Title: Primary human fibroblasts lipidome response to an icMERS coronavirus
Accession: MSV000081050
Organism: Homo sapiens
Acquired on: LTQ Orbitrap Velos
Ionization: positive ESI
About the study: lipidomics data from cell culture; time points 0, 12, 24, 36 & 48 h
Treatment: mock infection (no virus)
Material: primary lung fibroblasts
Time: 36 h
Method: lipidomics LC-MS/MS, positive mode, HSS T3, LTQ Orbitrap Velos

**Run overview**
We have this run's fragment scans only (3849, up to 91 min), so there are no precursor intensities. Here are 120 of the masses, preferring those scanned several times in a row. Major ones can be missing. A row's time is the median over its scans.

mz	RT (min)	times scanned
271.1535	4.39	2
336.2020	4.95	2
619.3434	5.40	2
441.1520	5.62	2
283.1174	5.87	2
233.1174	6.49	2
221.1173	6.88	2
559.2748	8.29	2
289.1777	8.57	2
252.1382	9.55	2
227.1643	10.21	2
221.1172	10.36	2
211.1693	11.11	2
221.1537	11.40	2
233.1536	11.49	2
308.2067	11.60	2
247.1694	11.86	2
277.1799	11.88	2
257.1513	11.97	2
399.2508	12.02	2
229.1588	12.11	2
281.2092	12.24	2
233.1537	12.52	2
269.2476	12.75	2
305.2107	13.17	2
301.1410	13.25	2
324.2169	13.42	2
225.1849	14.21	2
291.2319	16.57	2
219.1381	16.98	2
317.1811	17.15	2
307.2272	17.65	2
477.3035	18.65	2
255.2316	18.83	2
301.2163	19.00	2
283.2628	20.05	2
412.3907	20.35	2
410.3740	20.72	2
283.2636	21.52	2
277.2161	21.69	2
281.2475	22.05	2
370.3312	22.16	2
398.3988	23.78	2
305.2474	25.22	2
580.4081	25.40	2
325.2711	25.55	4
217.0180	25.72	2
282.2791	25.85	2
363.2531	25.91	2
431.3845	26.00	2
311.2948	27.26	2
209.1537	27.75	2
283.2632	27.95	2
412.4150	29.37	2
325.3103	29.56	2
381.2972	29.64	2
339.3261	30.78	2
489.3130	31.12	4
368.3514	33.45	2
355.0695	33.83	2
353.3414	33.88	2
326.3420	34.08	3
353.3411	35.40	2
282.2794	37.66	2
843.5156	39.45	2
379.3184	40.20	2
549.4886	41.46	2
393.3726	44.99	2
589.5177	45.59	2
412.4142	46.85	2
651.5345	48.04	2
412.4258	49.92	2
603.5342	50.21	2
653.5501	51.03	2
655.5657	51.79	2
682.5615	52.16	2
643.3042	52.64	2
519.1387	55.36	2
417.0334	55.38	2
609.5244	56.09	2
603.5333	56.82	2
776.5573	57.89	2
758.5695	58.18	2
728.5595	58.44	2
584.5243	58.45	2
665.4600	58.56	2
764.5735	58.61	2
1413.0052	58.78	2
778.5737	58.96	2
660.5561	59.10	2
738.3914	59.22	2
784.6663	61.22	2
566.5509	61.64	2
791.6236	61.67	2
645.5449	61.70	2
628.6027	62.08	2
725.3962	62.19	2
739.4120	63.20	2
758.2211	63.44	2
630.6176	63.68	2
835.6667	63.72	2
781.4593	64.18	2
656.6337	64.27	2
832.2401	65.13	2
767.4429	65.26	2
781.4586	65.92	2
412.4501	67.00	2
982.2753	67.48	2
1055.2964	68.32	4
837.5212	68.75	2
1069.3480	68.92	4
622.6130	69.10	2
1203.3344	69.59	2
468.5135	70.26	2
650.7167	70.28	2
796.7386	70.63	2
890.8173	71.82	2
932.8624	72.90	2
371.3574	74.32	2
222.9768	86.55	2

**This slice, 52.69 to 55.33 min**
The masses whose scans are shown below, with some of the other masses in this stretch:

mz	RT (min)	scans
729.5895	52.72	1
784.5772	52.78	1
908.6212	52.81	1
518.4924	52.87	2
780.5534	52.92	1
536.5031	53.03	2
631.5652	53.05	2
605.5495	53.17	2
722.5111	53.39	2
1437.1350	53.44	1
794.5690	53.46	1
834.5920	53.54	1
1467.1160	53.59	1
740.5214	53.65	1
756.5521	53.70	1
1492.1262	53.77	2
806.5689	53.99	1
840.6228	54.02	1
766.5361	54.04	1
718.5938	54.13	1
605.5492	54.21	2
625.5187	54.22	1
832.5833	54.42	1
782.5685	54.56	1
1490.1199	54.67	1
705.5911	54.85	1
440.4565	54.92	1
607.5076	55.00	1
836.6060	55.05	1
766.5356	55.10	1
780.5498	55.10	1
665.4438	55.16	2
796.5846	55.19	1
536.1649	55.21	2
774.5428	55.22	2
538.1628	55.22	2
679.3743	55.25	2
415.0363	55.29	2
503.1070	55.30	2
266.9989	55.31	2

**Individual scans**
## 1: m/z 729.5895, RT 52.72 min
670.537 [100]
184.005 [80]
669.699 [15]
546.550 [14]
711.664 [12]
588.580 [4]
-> Ion formula probably C41H82N2O6P+. A better scan would help confirm this.

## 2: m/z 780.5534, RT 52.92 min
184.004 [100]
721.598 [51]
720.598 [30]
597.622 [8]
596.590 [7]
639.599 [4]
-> Ion formula probably C44H79NO8P+.

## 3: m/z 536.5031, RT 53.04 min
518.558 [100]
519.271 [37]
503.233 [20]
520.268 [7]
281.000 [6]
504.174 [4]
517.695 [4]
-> Reads as siloxane background ion. A better scan would help confirm this. (p = 0.93)

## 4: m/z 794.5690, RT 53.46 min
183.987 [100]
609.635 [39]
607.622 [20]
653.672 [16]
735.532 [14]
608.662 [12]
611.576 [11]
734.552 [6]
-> Ion formula probably C45H81NO8P+. A better scan would help confirm this.

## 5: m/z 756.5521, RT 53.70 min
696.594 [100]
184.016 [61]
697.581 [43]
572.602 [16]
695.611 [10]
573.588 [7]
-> Ion formula probably C42H79NO8P+.

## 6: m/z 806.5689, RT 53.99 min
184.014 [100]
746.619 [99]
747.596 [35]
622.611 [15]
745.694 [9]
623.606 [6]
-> Ion formula probably C46H81NO8P+.

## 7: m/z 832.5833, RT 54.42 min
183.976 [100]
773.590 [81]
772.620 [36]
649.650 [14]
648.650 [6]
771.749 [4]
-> Ion formula probably C48H83NO8P+. A better scan would help confirm this.

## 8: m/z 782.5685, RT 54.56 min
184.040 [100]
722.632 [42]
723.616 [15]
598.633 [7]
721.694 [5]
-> Likely formula C44H80NO8P ([M+H]+, ion C44H81NO8P+). A better scan would help confirm this. (p = 0.84).
Peak formulas, by exact mass: 184.040 = C11H6NO2+

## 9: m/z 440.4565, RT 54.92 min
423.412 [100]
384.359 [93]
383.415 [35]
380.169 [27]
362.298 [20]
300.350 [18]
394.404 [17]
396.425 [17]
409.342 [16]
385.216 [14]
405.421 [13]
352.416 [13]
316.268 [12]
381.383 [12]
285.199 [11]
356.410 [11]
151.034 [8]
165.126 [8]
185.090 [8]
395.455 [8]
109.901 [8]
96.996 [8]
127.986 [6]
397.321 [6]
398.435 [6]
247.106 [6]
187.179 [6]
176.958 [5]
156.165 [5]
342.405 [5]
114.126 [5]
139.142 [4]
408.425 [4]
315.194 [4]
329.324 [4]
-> Losses from the precursor: H2O + NH3 to 405.421, C3H9N to 381.383.

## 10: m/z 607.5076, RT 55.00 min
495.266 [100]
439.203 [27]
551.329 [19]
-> Ion formula probably C41H67O3+. This ion alone may not settle the call. Some main peaks are unassigned, so the spectrum may be mixed.

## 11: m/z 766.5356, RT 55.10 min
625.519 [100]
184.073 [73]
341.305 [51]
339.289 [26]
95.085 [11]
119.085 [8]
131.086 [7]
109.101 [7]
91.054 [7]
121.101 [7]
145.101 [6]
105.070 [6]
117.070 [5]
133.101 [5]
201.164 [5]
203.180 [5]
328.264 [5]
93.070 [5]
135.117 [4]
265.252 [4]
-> The ion is C43H77NO8P+. (p = 1.00).
Peak formulas, by exact mass: 91.054 = C7H7+; 93.070 = C7H9+; 95.085 = C7H11+; 105.070 = C8H9+; 109.101 = C8H13+; 117.070 = C9H9+; 119.085 = C9H11+; 121.101 = C9H13+; 131.086 = C10H11+; 133.101 = C10H13+; 135.117 = C10H15+; 145.101 = C11H13+; 184.073 = C5H15NO4P+; 201.164 = C15H21+; 203.180 = C15H23+; 265.252 = C18H33O+; 328.264 = C22H34NO+; 339.289 = C21H39O3+; 341.305 = C21H41O3+; 625.519 = C41H69O4+ loss of C2H8NO4P

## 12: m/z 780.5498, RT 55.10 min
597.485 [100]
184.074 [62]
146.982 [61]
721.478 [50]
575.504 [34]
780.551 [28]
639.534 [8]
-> The ion is C42H80NNaO8P+. (p = 0.99).
Peak formulas, by exact mass: 146.982 = C2H5NaO4P+; 575.504 = C37H67O4+; 721.478 = C39H71NaO8P+ loss of C3H9N; 780.551 = precursor

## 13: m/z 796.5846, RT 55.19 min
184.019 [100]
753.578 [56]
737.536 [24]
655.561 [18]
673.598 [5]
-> Ion formula probably C45H83NO8P+. Some main peaks are unassigned, so the spectrum may be mixed.

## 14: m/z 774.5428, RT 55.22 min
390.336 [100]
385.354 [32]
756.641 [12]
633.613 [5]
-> Tentatively the lipid PE 40:6 (C45H78NO8P, [M+H-H2O]+). (p = 0.51).
Peak formulas, by exact mass: 390.336 = C25H44NO2+

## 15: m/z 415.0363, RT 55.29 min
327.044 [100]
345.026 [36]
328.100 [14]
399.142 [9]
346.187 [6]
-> Reads as inorganic or metal-containing ion. A better scan would help confirm this. (p = 0.78)

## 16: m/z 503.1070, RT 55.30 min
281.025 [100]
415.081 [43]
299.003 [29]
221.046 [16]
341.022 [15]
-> Reads as siloxane background ion. A better scan would help confirm this. (p = 0.93)

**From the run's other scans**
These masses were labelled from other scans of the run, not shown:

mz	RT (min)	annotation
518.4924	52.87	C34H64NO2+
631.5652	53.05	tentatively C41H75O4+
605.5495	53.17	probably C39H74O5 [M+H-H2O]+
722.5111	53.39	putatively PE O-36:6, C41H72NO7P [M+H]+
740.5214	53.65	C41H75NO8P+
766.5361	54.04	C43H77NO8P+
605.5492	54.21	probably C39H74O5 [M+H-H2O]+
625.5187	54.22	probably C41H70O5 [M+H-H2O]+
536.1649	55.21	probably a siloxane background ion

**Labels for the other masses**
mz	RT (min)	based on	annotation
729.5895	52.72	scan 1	tentatively C41H82N2O6P+
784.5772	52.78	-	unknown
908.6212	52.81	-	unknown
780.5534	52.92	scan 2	tentatively C44H79NO8P+
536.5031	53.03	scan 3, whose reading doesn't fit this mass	unknown
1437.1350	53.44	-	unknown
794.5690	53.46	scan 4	tentatively C45H81NO8P+
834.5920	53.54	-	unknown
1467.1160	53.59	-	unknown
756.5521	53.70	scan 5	tentatively C42H79NO8P+
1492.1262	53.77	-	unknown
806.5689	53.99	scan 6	tentatively C46H81NO8P+
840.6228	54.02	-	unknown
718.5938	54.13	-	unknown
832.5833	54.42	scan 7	tentatively C48H83NO8P+
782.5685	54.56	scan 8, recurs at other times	probably C44H80NO8P [M+H]+ (perhaps background, or a peak's tail)
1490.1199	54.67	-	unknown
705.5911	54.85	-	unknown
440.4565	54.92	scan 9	unknown
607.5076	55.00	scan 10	tentatively C41H67O3+ (the spectrum may be mixed)
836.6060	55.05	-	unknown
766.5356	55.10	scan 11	C43H77NO8P+
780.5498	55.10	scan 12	C42H80NNaO8P+
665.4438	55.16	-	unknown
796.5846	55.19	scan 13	tentatively C45H83NO8P+ (the spectrum may be mixed)
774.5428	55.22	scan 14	tentatively PE 40:6, C45H78NO8P [M+H-H2O]+
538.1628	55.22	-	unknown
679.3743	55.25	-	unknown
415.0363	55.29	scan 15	probably an inorganic or metal-containing ion
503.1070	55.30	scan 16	probably a siloxane background ion
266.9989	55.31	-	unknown